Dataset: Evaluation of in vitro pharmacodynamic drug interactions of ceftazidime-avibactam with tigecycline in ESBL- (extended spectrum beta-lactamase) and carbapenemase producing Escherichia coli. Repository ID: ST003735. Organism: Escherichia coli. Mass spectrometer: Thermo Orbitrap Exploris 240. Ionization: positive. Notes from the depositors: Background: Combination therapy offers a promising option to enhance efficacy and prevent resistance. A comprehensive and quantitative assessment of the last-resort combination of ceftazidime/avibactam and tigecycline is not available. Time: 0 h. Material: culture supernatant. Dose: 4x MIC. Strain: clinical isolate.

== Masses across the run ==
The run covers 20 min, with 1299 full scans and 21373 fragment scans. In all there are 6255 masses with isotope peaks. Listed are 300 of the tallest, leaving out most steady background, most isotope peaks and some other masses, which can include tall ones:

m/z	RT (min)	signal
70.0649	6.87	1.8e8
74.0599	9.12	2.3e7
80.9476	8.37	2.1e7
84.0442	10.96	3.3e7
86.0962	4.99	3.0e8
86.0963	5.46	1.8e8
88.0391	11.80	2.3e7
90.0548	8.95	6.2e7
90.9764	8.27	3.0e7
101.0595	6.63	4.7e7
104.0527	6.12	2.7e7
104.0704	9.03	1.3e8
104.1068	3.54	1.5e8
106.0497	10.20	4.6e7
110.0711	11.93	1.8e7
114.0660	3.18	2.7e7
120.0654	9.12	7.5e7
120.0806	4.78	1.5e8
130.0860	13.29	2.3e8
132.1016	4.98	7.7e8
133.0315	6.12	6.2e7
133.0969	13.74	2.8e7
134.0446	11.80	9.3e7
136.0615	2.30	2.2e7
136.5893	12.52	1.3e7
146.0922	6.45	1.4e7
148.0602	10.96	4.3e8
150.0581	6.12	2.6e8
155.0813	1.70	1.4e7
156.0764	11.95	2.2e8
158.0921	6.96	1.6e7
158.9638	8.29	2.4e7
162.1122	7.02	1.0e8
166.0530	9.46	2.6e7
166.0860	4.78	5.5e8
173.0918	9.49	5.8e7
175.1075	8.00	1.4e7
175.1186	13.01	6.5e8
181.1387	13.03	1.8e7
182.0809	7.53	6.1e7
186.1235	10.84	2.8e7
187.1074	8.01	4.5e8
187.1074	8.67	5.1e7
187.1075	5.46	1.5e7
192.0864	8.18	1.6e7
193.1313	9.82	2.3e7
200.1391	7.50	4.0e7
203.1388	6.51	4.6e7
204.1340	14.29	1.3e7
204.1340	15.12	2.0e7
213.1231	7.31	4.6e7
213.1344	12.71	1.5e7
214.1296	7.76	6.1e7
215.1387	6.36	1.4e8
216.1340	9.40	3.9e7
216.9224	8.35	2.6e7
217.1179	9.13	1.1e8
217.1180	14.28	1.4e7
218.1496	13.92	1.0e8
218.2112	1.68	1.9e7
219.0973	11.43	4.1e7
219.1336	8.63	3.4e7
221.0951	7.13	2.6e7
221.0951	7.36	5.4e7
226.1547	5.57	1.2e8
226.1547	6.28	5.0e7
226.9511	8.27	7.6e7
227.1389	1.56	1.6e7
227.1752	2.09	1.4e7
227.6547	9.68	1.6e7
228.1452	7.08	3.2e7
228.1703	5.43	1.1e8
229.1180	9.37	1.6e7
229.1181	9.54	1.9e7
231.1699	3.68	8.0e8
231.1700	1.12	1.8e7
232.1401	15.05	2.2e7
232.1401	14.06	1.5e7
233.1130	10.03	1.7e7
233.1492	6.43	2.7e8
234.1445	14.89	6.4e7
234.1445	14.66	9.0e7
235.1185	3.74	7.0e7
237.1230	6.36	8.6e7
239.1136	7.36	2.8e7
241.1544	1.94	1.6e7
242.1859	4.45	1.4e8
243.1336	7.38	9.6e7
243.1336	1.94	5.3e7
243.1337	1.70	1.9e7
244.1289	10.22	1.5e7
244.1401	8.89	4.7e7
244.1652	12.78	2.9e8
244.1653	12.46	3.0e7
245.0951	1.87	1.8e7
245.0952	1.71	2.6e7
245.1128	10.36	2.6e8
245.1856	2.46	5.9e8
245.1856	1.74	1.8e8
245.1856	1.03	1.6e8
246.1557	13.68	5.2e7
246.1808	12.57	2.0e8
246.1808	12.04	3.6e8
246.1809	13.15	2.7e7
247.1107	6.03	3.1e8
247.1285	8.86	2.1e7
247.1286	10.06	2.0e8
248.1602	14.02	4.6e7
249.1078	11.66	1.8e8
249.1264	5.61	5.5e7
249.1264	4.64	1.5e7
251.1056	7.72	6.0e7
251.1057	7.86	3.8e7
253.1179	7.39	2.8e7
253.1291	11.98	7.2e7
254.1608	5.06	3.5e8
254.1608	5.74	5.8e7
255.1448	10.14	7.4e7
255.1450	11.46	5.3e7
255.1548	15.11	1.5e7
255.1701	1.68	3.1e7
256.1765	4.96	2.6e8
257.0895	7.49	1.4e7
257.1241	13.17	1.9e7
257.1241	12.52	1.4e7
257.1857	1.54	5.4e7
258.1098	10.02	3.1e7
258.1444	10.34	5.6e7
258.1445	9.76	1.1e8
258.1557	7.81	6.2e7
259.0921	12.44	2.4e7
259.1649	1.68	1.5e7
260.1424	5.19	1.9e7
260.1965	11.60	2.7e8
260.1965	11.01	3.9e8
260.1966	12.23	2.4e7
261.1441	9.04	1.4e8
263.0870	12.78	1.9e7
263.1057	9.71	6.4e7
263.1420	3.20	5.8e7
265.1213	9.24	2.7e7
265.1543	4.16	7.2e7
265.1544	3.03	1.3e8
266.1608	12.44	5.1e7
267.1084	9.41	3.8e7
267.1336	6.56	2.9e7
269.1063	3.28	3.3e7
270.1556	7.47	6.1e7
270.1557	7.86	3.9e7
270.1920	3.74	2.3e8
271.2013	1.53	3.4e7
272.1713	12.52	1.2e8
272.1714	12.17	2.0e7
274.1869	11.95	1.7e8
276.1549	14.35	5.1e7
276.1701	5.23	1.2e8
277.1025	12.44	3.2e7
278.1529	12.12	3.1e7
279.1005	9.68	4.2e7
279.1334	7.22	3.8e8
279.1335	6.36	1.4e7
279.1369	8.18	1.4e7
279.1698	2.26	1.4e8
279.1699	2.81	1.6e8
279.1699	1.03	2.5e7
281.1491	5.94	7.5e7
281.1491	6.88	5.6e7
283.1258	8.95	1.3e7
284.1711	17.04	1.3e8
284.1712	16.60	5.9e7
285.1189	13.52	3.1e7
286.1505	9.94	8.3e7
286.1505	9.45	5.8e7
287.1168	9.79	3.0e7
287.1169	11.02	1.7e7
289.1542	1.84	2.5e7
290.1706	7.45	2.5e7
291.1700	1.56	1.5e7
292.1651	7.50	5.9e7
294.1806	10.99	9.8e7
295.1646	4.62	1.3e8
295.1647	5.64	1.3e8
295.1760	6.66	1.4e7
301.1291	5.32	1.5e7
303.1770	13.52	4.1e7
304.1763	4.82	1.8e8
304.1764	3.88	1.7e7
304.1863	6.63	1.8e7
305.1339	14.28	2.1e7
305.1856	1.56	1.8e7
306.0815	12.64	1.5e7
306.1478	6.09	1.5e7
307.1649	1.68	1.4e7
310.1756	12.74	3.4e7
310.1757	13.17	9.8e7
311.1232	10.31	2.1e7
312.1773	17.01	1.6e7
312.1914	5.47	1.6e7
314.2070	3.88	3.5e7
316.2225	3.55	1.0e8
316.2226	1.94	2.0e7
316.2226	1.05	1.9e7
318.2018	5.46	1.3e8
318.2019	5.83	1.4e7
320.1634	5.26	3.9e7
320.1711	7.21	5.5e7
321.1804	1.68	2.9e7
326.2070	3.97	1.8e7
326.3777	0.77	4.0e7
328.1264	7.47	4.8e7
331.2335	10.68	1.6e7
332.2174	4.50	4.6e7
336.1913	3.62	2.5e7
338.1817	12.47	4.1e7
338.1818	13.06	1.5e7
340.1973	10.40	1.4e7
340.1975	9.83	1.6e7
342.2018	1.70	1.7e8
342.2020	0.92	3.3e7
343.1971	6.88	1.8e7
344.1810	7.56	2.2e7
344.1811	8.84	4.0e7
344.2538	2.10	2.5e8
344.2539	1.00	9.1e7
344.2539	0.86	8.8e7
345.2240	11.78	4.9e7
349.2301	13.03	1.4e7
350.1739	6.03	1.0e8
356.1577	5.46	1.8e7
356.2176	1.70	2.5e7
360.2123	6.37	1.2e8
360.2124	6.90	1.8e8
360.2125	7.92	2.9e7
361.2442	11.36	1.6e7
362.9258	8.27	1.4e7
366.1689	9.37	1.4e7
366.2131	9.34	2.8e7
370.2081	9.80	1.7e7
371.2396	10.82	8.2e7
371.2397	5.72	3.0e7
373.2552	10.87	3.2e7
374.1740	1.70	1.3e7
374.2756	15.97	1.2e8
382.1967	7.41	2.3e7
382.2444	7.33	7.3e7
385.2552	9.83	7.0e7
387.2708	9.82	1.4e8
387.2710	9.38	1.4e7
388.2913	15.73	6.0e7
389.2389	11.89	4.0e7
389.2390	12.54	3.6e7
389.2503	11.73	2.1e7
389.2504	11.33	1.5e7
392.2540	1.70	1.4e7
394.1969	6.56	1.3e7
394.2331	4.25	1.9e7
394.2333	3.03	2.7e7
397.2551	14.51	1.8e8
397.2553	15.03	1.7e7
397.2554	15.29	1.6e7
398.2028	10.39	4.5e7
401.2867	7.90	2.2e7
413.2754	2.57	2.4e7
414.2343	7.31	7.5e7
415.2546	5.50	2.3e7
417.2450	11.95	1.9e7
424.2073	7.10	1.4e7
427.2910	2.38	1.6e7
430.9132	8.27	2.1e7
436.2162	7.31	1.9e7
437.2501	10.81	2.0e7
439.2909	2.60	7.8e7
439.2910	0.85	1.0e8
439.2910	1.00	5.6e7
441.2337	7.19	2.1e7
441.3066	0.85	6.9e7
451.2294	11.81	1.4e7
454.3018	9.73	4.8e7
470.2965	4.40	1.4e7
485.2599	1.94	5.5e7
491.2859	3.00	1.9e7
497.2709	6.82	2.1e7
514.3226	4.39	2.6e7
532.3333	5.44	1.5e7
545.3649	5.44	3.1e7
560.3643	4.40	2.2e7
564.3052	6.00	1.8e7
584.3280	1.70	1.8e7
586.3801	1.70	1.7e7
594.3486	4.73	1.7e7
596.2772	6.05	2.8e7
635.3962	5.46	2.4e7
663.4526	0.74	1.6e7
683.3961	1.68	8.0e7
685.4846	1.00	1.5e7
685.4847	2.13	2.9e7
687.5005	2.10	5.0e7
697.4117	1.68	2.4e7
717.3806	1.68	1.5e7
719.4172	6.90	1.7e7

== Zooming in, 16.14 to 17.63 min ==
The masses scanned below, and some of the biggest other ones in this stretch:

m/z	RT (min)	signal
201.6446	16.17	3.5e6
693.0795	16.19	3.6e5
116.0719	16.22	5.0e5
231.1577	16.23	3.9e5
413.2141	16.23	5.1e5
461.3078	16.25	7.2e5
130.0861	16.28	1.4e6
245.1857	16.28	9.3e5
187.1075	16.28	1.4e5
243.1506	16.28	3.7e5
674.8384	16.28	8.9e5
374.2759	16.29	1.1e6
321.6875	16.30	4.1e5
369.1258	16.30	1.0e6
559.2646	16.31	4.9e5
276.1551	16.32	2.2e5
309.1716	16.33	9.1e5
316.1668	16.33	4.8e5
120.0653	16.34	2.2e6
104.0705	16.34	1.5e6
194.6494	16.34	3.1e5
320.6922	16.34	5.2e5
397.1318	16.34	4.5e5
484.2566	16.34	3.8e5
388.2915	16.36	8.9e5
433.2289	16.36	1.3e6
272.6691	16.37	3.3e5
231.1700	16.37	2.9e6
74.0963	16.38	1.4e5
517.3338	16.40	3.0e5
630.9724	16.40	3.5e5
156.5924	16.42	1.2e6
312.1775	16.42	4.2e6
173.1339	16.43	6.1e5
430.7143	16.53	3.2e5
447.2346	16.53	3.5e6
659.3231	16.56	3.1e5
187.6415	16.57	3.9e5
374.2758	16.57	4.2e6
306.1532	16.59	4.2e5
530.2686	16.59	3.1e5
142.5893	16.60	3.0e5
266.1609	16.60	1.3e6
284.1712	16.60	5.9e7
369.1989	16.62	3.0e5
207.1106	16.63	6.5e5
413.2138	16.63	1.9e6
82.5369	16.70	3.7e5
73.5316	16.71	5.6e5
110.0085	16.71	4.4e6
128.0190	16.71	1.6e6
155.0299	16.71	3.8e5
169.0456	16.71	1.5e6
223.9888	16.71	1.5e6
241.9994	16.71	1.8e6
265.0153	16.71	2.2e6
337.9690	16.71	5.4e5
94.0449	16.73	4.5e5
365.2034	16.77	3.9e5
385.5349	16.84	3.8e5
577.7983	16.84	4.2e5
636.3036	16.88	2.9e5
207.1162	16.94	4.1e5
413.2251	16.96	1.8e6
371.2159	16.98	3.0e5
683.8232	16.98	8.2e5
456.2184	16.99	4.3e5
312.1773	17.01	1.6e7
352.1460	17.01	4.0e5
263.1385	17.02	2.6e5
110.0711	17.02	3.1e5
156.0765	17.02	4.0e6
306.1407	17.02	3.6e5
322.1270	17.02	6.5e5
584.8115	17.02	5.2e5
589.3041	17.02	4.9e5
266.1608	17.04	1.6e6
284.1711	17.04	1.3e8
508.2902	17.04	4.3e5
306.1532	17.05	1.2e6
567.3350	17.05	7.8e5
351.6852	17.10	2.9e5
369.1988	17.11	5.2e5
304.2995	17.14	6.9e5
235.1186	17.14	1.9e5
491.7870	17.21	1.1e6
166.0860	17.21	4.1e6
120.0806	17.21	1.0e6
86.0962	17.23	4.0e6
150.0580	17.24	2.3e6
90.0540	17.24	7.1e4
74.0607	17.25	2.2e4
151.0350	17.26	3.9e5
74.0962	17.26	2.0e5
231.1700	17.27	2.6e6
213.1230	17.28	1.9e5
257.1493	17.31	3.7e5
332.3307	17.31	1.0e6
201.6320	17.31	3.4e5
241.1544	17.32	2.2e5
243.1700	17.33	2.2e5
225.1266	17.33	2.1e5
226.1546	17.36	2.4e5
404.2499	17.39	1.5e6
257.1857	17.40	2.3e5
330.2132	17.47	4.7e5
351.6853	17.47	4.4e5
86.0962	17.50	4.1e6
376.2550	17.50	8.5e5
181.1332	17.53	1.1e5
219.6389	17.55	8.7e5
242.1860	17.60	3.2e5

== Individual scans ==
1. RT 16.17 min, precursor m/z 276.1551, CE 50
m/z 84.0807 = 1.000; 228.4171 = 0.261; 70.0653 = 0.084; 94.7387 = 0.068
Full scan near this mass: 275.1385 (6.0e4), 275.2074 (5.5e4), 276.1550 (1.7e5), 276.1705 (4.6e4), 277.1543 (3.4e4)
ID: C11H22N3O5+; most likely C11H21N3O5 as [M+H]+. No structure assigned. Likely class: Carboxylic acids and derivatives. A better scan would help confirm this.
Peaks: 70.0653 C4H8N+; 84.0807 C5H10N+
Structure candidates for C11H21N3O5 [M+H]+, most likely first: lysylglutamic acid, NCCCCC(N)C(=O)NC(CCC(=O)O)C(=O)O: 0.48; gamma-Glutamyllysine, NCCCCC(NC(=O)CCC(N)C(=O)O)C(=O)O: 0.03; none of these: 0.49

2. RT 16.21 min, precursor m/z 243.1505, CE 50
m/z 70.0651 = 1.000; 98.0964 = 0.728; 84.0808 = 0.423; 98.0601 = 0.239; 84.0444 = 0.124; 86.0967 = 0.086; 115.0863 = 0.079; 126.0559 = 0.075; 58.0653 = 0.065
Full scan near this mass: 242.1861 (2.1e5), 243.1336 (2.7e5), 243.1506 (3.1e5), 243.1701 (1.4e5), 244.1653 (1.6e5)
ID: Small ions: 115.0863 C5H11N2O+, 98.0964 C6H12N+, 98.0601 C5H8NO+, 84.0808 C5H10N+, 84.0444 C4H6NO+, 70.0651 C4H8N+, 58.0653 C3H8N+. Often a marker: 84.0808 (lysine or pipecolate immonium), 70.0651 (proline immonium); isomers are possible. The spectrum may be mixed.

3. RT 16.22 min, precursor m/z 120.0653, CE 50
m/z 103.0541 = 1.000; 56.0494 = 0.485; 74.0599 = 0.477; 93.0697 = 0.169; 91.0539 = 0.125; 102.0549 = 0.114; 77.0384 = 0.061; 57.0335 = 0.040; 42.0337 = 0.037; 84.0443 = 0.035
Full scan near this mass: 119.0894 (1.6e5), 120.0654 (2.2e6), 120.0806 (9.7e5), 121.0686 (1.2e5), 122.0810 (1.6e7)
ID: Ion formula C4H10NO3+; adduct and structure open.

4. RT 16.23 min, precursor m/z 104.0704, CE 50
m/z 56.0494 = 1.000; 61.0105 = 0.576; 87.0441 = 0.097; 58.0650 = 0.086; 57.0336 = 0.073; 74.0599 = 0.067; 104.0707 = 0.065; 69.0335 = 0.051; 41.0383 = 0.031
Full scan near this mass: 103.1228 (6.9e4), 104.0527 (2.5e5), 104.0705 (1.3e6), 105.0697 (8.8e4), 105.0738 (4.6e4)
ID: C4H10NO2+; most likely C4H9NO2 as [M+H]+. No structure assigned.
Peaks: 56.0494 C3H6N+; 57.0336 C3H5O+; 58.0650 C3H8N+; 69.0335 C4H5O+; 74.0599 C3H8NO+; 87.0441 C4H7O2+; 104.0707 C4H10NO2+ precursor
Structure candidates for C4H9NO2 [M+H]+, most likely first: (3-aminooxetan-3-yl)methanol, NC1(CO)COC1: 0.11; none of these: 0.89

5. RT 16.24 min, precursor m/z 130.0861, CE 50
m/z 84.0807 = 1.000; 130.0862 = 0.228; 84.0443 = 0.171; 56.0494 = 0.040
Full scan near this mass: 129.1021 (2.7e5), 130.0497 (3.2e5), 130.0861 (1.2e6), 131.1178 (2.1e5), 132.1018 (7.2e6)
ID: [M+H]+ of C6H11NO2; best candidate, uncertain: Pipecolic acid, O=C(O)C1CCCCN1. Likely class: Carboxylic acids and derivatives.
Peaks: 84.0443 C4H6NO+; 84.0807 C5H10N+; 130.0862 C6H12NO2+ precursor
Structure candidates for C6H11NO2 [M+H]+, most likely first: Pipecolic acid, O=C(O)C1CCCCN1: 0.70; none of these: 0.30

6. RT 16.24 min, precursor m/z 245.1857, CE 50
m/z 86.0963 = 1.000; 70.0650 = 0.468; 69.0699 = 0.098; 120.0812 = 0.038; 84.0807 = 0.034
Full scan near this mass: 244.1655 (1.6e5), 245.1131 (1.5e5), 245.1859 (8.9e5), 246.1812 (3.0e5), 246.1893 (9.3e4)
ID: Tentatively H-Leu-Ile-OH, CCC(C)C(NC(=O)C(N)CC(C)C)C(=O)O or a related isomer (C12H24N2O3, [M+H]+). Likely class: Carboxylic acids and derivatives.
Peaks: 69.0699 C5H9+; 70.0650 C4H8N+; 86.0963 C5H12N+

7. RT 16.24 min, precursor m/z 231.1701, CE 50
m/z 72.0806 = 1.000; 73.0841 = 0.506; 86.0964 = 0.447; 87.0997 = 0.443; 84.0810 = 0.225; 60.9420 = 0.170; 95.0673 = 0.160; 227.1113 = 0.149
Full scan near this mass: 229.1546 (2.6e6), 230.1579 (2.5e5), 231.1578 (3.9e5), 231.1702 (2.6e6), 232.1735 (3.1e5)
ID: C11H23N2O3+; most likely C11H22N2O3 as [M+H]+. No structure assigned. Likely class: Carboxylic acids and derivatives.
Peaks: 72.0806 C4H10N+; 84.0810 C5H10N+; 86.0964 C5H12N+
Structure candidates for C11H22N2O3 [M+H]+, most likely first: Valylleucine, CC(C)CC(NC(=O)C(N)C(C)C)C(=O)O: 0.13; ValylIsoleucine, CCC(C)C(NC(=O)C(N)C(C)C)C(=O)O: 0.09; none of these: 0.78

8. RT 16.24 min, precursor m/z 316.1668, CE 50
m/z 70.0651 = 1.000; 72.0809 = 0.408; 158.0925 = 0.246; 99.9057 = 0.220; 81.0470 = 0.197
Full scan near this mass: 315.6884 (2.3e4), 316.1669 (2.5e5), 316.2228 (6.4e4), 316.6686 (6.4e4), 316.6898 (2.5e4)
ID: Small ions: 158.0925 C6H12N3O2+, 72.0809 C4H10N+, 70.0651 C4H8N+. Often a marker: 70.0651 (proline immonium); isomers are possible.

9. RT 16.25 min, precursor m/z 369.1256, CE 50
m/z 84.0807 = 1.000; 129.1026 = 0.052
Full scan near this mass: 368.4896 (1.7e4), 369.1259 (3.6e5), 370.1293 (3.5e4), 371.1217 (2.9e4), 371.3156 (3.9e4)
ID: Best ion formula, uncertain: C12H25N4O5S2+.
Peaks: 84.0807 C5H10N+; 129.1026 C6H13N2O+
Structure candidates for C12H24N4O5S2 [M+H]+, most likely first: NCCCCC(N)C(=O)NC(CSSCC(N)C(=O)O)C(=O)O (in silico): 0.13; none of these: 0.87

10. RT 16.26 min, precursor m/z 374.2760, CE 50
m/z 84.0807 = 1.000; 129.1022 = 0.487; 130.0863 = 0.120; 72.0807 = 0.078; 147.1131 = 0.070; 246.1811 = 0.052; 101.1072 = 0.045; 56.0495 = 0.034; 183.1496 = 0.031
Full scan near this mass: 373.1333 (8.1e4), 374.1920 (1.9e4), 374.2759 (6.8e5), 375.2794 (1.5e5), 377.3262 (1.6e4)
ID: Tentatively lysylvalyllysine, CC(C)C(NC(=O)C(N)CCCCN)C(=O)NC(CCCCN)C(=O)O or a related isomer (C17H35N5O4, [M+H]+). Likely class: Polypeptides.
Peaks: 72.0807 C4H10N+; 84.0807 C5H10N+; 101.1072 C5H13N2+; 129.1022 C6H13N2O+; 130.0863 C6H12NO2+; 147.1131 C6H15N2O2+; 246.1811 C11H24N3O3+

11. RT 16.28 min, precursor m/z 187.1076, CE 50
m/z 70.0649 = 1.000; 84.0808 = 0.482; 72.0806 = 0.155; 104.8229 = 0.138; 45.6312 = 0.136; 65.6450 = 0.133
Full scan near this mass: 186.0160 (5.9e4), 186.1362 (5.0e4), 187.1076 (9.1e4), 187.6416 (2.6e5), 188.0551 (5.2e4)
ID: Ion formula C8H15N2O3+; adduct and structure open.
Peaks: 70.0649 C4H8N+; 72.0806 C4H10N+; 84.0808 C5H10N+

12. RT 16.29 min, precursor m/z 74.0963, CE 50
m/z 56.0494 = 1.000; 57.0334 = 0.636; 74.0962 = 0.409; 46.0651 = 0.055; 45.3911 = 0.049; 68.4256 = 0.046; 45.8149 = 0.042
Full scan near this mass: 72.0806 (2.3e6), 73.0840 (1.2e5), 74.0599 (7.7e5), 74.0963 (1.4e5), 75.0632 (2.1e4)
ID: Best ion formula, uncertain: C4H12N+. Some main peaks are unassigned, so the spectrum may be mixed. The spectrum may be mixed.

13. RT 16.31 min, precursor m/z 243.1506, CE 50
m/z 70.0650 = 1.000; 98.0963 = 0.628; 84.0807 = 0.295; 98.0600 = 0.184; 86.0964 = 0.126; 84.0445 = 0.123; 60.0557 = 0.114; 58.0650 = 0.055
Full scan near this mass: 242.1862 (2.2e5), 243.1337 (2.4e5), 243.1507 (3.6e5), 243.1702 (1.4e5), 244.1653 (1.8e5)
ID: Small ions: 98.0963 C6H12N+, 98.0600 C5H8NO+, 86.0964 C5H12N+, 84.0807 C5H10N+, 84.0445 C4H6NO+, 70.0650 C4H8N+, 58.0650 C3H8N+. Often a marker: 84.0807 (lysine or pipecolate immonium), 70.0650 (proline immonium); isomers are possible. The spectrum may be mixed.

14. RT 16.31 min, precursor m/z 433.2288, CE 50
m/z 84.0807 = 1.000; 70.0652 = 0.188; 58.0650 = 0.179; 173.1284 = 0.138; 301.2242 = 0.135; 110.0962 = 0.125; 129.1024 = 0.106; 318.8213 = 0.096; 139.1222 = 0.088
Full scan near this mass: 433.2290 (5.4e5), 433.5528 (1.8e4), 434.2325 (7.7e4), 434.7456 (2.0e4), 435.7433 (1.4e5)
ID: Ranked ion formulas (unconfirmed): C18H33N4O8+, score 0.66. The first would be C18H32N4O8 as [M+H]+. Assuming C18H33N4O8+: fragment formulas: 173.1284 C8H17N2O2+, 139.1222 C8H15N2+, 129.1024 C6H13N2O+, 110.0962 C7H12N+, 84.0807 C5H10N+, 70.0652 C4H8N+, 58.0650 C3H8N+.

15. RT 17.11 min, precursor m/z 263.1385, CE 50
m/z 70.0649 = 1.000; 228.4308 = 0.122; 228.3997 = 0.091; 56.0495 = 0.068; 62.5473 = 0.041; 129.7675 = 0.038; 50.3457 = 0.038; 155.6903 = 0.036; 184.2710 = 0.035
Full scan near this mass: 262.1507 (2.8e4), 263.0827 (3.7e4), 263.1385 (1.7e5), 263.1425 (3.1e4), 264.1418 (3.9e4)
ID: Best ion formula, uncertain: C14H19N2O3+.
Peaks: 56.0495 C3H6N+; 70.0649 C4H8N+

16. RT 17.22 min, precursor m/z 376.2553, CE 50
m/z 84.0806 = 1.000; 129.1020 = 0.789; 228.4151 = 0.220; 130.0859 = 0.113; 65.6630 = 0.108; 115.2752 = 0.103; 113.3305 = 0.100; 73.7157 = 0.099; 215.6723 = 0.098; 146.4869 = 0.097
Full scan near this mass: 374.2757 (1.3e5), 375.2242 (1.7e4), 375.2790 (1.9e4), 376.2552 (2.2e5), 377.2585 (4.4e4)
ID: C16H34N5O5+; most likely C16H33N5O5 as [M+H]+. No structure assigned. Likely class: Polypeptides.
Peaks: 84.0806 C5H10N+; 129.1020 C6H13N2O+; 130.0859 C6H12NO2+
Structure candidates for C16H33N5O5 [M+H]+, most likely first: lysylthreonyllysine, CC(O)C(NC(=O)C(N)CCCCN)C(=O)NC(CCCCN)C(=O)O: 0.21; threonyllysyllysine, CC(O)C(N)C(=O)NC(CCCCN)C(=O)NC(CCCCN)C(=O)O: 0.06; none of these: 0.73

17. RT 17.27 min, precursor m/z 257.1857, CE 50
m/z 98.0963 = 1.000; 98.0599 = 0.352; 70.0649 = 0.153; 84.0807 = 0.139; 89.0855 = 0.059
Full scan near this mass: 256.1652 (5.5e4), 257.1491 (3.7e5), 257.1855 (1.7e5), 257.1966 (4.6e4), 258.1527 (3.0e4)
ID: Ion formula C13H25N2O3+; adduct and structure open.
Peaks: 70.0649 C4H8N+; 84.0807 C5H10N+; 98.0599 C5H8NO+; 98.0963 C6H12N+

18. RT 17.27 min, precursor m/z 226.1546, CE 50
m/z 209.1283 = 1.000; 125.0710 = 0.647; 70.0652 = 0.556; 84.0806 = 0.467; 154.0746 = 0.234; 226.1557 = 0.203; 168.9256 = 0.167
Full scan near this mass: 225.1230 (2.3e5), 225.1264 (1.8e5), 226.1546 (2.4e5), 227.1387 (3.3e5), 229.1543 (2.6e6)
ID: C11H20N3O2+; most likely C11H19N3O2 as [M+H]+. No structure assigned.
Peaks: 70.0652 C4H8N+; 84.0806 C5H10N+; 125.0710 C6H9N2O+; 209.1283 C11H17N2O2+; 226.1557 C11H20N3O2+ precursor

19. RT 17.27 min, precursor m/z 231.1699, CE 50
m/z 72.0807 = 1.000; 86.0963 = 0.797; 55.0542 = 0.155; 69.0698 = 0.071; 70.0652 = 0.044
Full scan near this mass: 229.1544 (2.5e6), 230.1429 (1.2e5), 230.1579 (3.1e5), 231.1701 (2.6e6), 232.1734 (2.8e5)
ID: Neutral formula C11H22N2O3 ([M+H]+); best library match ValylIsoleucine, SMILES CCC(C)C(NC(=O)C(N)C(C)C)C(=O)O. Isomers are not excluded.
Peaks: 55.0542 C4H7+; 70.0652 C4H8N+; 72.0807 C4H10N+; 86.0963 C5H12N+

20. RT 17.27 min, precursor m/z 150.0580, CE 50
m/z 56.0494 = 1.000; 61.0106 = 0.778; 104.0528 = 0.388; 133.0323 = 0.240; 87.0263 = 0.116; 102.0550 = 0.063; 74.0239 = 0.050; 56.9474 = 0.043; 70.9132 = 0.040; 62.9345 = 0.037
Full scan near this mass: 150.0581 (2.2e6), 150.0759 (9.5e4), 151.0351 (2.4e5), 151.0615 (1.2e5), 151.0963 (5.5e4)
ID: Methionine, C5H11NO2S, [M+H]+, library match (level 2). SMILES CSCCC(N)C(=O)O. (Carboxylic acids and derivatives).
Peaks: 56.0494 C3H6N+; 61.0106 C2H5S+; 74.0239 C2H4NO2+; 87.0263 C4H7S+; 102.0550 C4H8NO2+; 104.0528 C4H10NS+; 133.0323 C5H9O2S+

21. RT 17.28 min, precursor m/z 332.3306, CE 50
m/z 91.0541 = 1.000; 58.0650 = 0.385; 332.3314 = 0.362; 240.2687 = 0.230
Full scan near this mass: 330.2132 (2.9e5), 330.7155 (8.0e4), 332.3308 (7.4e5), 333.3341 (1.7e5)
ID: Ion formula C23H42N+; adduct and structure open. Likely class: Benzene and substituted derivatives.
Peaks: 58.0650 C3H8N+; 91.0541 C7H7+; 240.2687 C16H34N+; 332.3314 C23H42N+ precursor

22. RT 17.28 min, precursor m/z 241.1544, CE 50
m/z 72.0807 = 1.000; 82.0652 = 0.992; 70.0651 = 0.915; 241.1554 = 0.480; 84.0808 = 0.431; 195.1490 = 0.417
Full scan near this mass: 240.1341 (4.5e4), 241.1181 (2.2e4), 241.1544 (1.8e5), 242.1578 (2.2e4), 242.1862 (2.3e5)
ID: C12H21N2O3+; most likely C12H20N2O3 as [M+H]+. No structure assigned. Likely class: Carboxylic acids and derivatives.
Peaks: 70.0651 C4H8N+; 72.0807 C4H10N+; 82.0652 C5H8N+; 84.0808 C5H10N+; 195.1490 C11H19N2O+; 241.1554 C12H21N2O3+ precursor

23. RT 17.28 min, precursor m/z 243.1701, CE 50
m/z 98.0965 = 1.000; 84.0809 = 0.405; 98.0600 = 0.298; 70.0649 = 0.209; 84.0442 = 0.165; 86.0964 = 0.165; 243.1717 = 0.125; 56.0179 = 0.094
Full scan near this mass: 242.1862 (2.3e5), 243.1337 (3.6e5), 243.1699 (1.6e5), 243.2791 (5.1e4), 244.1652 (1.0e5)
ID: Ion formula C12H23N2O3+; adduct and structure open.
Peaks: 70.0649 C4H8N+; 84.0442 C4H6NO+; 84.0809 C5H10N+; 86.0964 C5H12N+; 98.0600 C5H8NO+; 98.0965 C6H12N+; 243.1717 C12H23N2O3+ precursor

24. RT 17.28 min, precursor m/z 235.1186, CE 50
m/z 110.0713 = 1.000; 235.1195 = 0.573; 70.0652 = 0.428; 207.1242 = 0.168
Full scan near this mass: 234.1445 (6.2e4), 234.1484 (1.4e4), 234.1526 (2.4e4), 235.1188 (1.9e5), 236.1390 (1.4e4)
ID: Best structure, with high confidence: Cyclo(his-pro), O=C1C(Cc2cnc[nH]2)N=C(O)C2CCCN12 (C11H14N4O2, [M+H]+). Likely class: Carboxylic acids and derivatives.
Peaks: 70.0652 C4H8N+ pyrrolinium (proline/pyrrolidine immonium); 110.0713 C5H8N3+ histidine immonium; 207.1242 C10H15N4O+; 235.1195 C11H15N4O2+ precursor
Structure candidates for C11H14N4O2 [M+H]+, most likely first: Cyclo(his-pro), O=C1C(Cc2cnc[nH]2)N=C(O)C2CCCN12: 0.98; none of these: 0.02

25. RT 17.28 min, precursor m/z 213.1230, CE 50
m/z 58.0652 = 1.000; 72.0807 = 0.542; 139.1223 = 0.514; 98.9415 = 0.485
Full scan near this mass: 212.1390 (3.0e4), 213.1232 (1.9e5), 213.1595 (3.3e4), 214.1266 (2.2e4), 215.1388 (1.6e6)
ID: Ion formula C10H17N2O3+; adduct and structure open.
Peaks: 58.0652 C3H8N+; 72.0807 C4H10N+; 139.1223 C8H15N2+

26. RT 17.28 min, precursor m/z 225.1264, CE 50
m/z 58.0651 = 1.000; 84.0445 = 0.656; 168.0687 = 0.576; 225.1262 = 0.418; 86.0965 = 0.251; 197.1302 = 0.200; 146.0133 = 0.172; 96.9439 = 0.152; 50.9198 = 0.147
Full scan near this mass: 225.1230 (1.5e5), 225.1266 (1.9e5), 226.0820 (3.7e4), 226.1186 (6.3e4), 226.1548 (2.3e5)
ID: Ion formula C8H21N2O3S+; adduct and structure open. Likely class: Organic sulfonic acids and derivatives.
Peaks: 58.0651 C3H8N+; 84.0445 C4H6NO+; 86.0965 C5H12N+; 168.0687 C5H14NO3S+; 225.1262 C8H21N2O3S+ precursor

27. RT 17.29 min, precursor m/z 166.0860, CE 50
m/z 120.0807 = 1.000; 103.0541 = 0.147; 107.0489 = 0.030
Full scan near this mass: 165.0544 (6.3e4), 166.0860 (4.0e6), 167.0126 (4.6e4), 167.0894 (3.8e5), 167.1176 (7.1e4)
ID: Neutral formula C9H11NO2 ([M+H]+); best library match Phenylalanine, SMILES c1(CC(N)C(=O)O)ccccc1.
Peaks: 103.0541 C8H7+; 107.0489 C7H7O+; 120.0807 C8H10N+

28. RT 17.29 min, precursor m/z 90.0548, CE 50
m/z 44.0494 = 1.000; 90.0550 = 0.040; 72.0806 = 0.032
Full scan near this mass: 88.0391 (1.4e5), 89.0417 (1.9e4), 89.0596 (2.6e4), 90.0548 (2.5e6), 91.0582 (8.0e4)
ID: Ion formula C3H8NO2+; adduct and structure open.
Peaks: 44.0494 C2H6N+; 90.0550 C3H8NO2+ precursor
Structure candidates for C3H7NO2 [M+H]+, most likely first: Alanine, CC(N)C(=O)O: 0.31; none of these: 0.69

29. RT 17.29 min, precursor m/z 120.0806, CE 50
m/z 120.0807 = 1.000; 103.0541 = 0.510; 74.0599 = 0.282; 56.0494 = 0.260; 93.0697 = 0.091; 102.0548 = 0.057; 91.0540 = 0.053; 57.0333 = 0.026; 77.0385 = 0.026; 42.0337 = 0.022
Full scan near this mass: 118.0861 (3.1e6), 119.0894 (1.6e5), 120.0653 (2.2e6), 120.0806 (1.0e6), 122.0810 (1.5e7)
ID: Ion formula C8H10N+; adduct and structure open. Possibly formed in the source.
Peaks: 42.0337 C2H4N+; 56.0494 C3H6N+; 77.0385 C6H5+; 91.0540 C7H7+; 93.0697 C7H9+; 103.0541 C8H7+; 120.0807 C8H10N+ precursor

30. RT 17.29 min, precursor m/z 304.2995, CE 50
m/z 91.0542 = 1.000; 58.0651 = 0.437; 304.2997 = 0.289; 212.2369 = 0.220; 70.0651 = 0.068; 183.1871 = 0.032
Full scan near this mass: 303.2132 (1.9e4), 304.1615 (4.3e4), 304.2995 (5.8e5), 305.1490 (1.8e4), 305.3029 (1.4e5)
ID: Ion formula C21H38N+; adduct and structure open. Likely class: Benzene and substituted derivatives.
Peaks: 58.0651 C3H8N+; 70.0651 C4H8N+; 91.0542 C7H7+; 212.2369 C14H30N+; 304.2997 C21H38N+ precursor

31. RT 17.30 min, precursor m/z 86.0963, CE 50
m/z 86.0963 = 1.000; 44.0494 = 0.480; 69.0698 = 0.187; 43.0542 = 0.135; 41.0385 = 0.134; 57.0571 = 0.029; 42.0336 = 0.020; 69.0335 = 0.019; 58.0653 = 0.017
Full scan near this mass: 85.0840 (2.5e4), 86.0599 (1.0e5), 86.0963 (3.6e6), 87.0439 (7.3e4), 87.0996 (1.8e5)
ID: Ion formula C5H12N+; adduct and structure open.
Peaks: 41.0385 C3H5+; 42.0336 C2H4N+; 43.0542 C3H7+; 44.0494 C2H6N+; 69.0698 C5H9+; 86.0963 C5H12N+ precursor

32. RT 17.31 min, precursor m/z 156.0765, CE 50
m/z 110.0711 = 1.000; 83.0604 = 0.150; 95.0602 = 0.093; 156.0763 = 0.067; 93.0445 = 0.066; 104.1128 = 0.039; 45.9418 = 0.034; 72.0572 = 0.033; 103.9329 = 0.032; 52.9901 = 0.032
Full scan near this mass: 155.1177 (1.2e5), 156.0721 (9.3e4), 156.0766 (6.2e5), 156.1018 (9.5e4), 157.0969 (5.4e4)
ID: Ion formula C6H10N3O2+; adduct and structure open. Possibly formed in the source.
Peaks: 83.0604 C4H7N2+; 93.0445 C5H5N2+; 95.0602 C5H7N2+; 110.0711 C5H8N3+; 156.0763 C6H10N3O2+ precursor

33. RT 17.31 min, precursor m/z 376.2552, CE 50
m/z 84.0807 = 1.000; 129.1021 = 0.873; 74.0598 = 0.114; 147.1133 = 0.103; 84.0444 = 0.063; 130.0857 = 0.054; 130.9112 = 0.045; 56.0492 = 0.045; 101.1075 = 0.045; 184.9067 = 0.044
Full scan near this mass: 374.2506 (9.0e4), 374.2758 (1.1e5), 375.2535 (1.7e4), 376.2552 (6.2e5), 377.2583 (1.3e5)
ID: C16H34N5O5+; most likely C16H33N5O5 as [M+H]+. No structure assigned. Likely class: Polypeptides.
Peaks: 56.0492 C3H6N+; 74.0598 C3H8NO+; 84.0444 C4H6NO+; 84.0807 C5H10N+; 101.1075 C5H13N2+; 129.1021 C6H13N2O+; 130.0857 C6H12NO2+; 147.1133 C6H15N2O2+
Structure candidates for C16H33N5O5 [M+H]+, most likely first: lysylthreonyllysine, CC(O)C(NC(=O)C(N)CCCCN)C(=O)NC(CCCCN)C(=O)O: 0.21; threonyllysyllysine, CC(O)C(N)C(=O)NC(CCCCN)C(=O)NC(CCCCN)C(=O)O: 0.06; none of these: 0.73

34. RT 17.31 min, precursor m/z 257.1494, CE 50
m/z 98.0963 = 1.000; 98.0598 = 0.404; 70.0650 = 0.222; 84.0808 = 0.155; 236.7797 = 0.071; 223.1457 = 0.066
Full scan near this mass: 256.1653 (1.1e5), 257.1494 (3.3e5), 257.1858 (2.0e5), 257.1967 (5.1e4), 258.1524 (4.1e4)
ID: C12H21N2O4+; most likely C12H20N2O4 as [M+H]+. No structure assigned. Likely class: Carboxylic acids and derivatives.
Peaks: 70.0650 C4H8N+; 84.0808 C5H10N+; 98.0598 C5H8NO+; 98.0963 C6H12N+
Structure candidates for C12H20N2O4 [M+H]+, most likely first: CCC(C)C(NC(=O)CN1CCCC1=O)C(=O)O: 0.10; CC(C)CC(NC(=O)C1CCCN1C=O)C(=O)O (in silico): 0.06; CCC(C)C(NC(=O)C1CCCN1C=O)C(=O)O (in silico): 0.05; CC(C)CC(NC(=O)CN1CCCC1=O)C(=O)O: 0.03; none of these: 0.76

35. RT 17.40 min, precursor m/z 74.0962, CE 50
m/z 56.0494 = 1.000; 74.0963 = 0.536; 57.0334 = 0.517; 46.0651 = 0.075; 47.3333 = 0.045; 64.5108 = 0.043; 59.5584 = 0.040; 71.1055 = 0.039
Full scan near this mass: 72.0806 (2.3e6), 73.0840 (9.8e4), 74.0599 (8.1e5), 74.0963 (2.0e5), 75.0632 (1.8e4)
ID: Best ion formula, uncertain: C4H12N+. The spectrum may be mixed.

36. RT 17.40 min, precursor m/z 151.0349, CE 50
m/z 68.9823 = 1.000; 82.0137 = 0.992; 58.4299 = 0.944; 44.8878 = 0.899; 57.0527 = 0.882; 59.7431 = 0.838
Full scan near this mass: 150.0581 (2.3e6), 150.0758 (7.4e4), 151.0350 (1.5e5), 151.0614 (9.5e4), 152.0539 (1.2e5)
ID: Likely magnesium adduct ion: MgC5H7N2O2+. A better scan would help confirm this. The spectrum may be mixed.

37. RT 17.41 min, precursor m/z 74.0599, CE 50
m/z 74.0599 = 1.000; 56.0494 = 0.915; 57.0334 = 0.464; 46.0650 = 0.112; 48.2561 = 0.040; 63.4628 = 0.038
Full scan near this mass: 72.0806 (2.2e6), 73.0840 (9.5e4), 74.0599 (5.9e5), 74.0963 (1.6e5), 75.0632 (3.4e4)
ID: C3H8NO+; most likely C3H7NO as [M+H]+. No structure assigned.
Peaks: 46.0650 C2H8N+; 56.0494 C3H6N+; 57.0334 C3H5O+; 74.0599 C3H8NO+ precursor
Structure candidates for C3H7NO [M+H]+, most likely first: Aminoacetone, CC(=O)CN: 0.39; Propanamide, CCC(N)=O: 0.09; 2-aminoprop-2-en-1-ol, C=C(N)CO: 0.03; none of these: 0.49

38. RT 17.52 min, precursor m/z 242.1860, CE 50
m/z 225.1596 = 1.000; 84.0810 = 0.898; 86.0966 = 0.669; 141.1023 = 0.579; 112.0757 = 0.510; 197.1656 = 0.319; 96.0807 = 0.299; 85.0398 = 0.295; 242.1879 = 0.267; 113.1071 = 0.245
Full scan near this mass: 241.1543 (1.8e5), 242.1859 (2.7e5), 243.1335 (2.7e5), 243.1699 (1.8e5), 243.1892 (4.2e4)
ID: C12H24N3O2+; most likely C12H23N3O2 as [M+H]+. No structure assigned.
Peaks: 84.0810 C5H10N+; 85.0398 C3H5N2O+; 86.0966 C5H12N+; 96.0807 C6H10N+; 112.0757 C6H10NO+; 113.1071 C6H13N2+; 141.1023 C7H13N2O+; 197.1656 C11H21N2O+; 225.1596 C12H21N2O2+; 242.1879 C12H24N3O2+ precursor
Structure candidates for C12H23N3O2 [M+H]+, most likely first: 3-(4-aminobutyl)-6-(2-methylpropyl)piperazine-2,5-dione, CC(C)CC1NC(=O)C(CCCCN)NC1=O: 0.34; 3-(4-aminobutyl)-6-[(2S)-butan-2-yl]piperazine-2,5-dione, CCC(C)C1NC(=O)C(CCCCN)NC1=O (in silico): 0.12; none of these: 0.54

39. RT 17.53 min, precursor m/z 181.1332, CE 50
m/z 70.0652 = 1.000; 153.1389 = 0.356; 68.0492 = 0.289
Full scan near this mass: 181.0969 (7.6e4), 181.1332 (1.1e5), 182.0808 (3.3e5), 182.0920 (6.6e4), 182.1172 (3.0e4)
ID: Ion formula C10H17N2O+; adduct and structure open.
Peaks: 68.0492 C4H6N+; 70.0652 C4H8N+; 153.1389 C9H17N2+

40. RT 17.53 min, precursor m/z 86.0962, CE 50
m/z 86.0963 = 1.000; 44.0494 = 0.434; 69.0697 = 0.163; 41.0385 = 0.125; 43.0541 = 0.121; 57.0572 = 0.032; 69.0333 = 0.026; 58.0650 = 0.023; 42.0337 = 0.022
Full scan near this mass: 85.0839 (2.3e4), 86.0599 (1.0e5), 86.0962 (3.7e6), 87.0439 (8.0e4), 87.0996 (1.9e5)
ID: Ion formula C5H12N+; adduct and structure open. Possibly formed in the source.
Peaks: 41.0385 C3H5+; 42.0337 C2H4N+; 43.0541 C3H7+; 44.0494 C2H6N+; 58.0650 C3H8N+; 69.0697 C5H9+; 86.0963 C5H12N+ precursor

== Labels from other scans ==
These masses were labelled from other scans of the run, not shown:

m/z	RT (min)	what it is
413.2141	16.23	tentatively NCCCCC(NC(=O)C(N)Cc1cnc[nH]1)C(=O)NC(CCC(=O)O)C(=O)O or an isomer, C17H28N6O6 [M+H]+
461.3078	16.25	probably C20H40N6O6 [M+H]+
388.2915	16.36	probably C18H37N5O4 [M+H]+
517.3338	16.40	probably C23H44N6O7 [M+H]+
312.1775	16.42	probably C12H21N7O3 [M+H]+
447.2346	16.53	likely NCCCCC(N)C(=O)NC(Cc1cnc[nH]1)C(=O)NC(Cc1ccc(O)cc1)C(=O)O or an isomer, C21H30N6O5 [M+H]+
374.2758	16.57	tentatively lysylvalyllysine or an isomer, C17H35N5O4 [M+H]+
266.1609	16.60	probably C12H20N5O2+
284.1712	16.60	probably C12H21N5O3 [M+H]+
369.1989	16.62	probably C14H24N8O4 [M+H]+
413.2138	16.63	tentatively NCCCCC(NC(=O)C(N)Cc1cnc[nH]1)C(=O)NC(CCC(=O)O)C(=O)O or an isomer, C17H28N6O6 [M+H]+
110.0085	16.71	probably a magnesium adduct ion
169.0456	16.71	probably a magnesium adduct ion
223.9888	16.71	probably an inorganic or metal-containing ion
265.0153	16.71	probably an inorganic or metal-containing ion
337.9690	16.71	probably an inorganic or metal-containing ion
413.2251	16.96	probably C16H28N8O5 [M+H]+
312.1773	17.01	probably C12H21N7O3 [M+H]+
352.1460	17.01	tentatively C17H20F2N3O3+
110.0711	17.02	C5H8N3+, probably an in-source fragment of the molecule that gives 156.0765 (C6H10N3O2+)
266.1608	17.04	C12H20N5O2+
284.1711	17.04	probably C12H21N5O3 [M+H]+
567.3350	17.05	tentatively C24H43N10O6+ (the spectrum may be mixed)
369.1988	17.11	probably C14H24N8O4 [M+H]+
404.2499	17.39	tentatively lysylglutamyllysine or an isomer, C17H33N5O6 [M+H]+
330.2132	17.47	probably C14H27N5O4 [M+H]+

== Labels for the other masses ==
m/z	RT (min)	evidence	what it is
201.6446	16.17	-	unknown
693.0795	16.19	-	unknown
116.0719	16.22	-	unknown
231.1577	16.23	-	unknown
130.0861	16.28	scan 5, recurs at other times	tentatively Pipecolic acid, C6H11NO2 [M+H]+ (perhaps background, or a peak's tail)
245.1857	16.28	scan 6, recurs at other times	tentatively H-Leu-Ile-OH or an isomer, C12H24N2O3 [M+H]+ (perhaps background, or a peak's tail)
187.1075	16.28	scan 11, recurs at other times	C8H15N2O3+ (perhaps background, or a peak's tail)
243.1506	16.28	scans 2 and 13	unknown
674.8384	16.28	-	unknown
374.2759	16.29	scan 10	tentatively lysylvalyllysine or an isomer, C17H35N5O4 [M+H]+
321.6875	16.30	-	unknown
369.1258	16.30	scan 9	tentatively C12H25N4O5S2+
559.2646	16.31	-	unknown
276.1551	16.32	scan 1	probably C11H21N3O5 [M+H]+
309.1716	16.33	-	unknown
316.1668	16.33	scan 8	unknown
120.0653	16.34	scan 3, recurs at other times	probably C4H10NO3+ (perhaps background, or a peak's tail)
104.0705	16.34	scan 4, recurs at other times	probably C4H9NO2 [M+H]+ (perhaps background, or a peak's tail)
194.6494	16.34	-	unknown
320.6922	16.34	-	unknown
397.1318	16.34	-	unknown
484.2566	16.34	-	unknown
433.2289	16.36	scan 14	unknown
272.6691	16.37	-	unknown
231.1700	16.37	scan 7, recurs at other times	probably C11H22N2O3 [M+H]+ (perhaps background, or a peak's tail)
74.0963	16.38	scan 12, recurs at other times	tentatively C4H12N+ (the spectrum may be mixed) (perhaps background, or a peak's tail)
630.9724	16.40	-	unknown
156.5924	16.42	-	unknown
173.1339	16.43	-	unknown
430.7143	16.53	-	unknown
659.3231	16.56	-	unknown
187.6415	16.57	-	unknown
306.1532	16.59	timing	probably [M+Na]+ of the molecule that gives 284.1712 (C12H21N5O3)
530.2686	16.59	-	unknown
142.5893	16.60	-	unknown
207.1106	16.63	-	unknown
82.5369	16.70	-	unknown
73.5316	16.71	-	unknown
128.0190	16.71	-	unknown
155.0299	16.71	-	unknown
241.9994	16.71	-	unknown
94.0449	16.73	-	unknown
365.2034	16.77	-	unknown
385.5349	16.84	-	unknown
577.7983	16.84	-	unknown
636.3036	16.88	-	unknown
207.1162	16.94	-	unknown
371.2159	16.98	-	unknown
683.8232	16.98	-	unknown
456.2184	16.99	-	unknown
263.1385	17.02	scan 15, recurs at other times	tentatively C14H19N2O3+ (perhaps background, or a peak's tail)
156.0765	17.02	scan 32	C6H10N3O2+
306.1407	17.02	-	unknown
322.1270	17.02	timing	probably [M+K]+ of the molecule that gives 284.1711 (C12H21N5O3)
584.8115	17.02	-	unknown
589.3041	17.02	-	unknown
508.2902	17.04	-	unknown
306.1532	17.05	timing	probably [M+Na]+ of the molecule that gives 284.1711 (C12H21N5O3)
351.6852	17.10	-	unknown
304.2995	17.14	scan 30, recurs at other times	C21H38N+ (perhaps background, or a peak's tail)
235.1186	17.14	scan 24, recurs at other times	Cyclo(his-pro), C11H14N4O2 [M+H]+ (perhaps background, or a peak's tail)
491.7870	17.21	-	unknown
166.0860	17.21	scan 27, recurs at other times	putatively Phenylalanine, C9H11NO2 [M+H]+ (perhaps background, or a peak's tail)
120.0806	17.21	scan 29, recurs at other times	C8H10N+ (perhaps background, or a peak's tail)
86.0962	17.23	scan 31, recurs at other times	C5H12N+ (perhaps background, or a peak's tail)
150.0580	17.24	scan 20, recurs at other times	putatively Methionine, C5H11NO2S [M+H]+ (perhaps background, or a peak's tail)
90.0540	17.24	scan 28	C3H8NO2+
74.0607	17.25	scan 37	probably C3H7NO [M+H]+
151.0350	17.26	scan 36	probably a magnesium adduct ion
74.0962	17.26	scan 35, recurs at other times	tentatively C4H12N+ (the spectrum may be mixed) (perhaps background, or a peak's tail)
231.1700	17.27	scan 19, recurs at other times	putatively ValylIsoleucine or an isomer, C11H22N2O3 [M+H]+ (perhaps background, or a peak's tail)
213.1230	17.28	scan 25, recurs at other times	C10H17N2O3+ (perhaps background, or a peak's tail)
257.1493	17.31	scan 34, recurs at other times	probably C12H20N2O4 [M+H]+ (perhaps background, or a peak's tail)
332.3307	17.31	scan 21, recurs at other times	C23H42N+ (perhaps background, or a peak's tail)
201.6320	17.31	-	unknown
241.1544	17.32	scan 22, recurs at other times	probably C12H20N2O3 [M+H]+ (perhaps background, or a peak's tail)
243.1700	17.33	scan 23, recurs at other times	C12H23N2O3+ (perhaps background, or a peak's tail)
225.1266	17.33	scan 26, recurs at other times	C8H21N2O3S+ (perhaps background, or a peak's tail)
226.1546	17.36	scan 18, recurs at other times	probably C11H19N3O2 [M+H]+ (perhaps background, or a peak's tail)
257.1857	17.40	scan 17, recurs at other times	C13H25N2O3+ (perhaps background, or a peak's tail)
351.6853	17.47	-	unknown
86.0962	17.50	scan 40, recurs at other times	C5H12N+ (perhaps background, or a peak's tail)
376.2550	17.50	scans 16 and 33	probably C16H33N5O5 [M+H]+
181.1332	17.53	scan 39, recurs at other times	C10H17N2O+ (perhaps background, or a peak's tail)
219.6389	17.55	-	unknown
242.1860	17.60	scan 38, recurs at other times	probably C12H23N3O2 [M+H]+ (perhaps background, or a peak's tail)

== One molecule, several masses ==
- At 16.60 min, 2 masses probably come from one molecule, C12H21N5O3: 284.1712 [M+H]+ and 306.1532 [M+Na]+.
- At 17.04 min, 3 masses probably come from one molecule, C12H21N5O3: 284.1711 [M+H]+, 306.1532 [M+Na]+ and 322.1270 [M+K]+.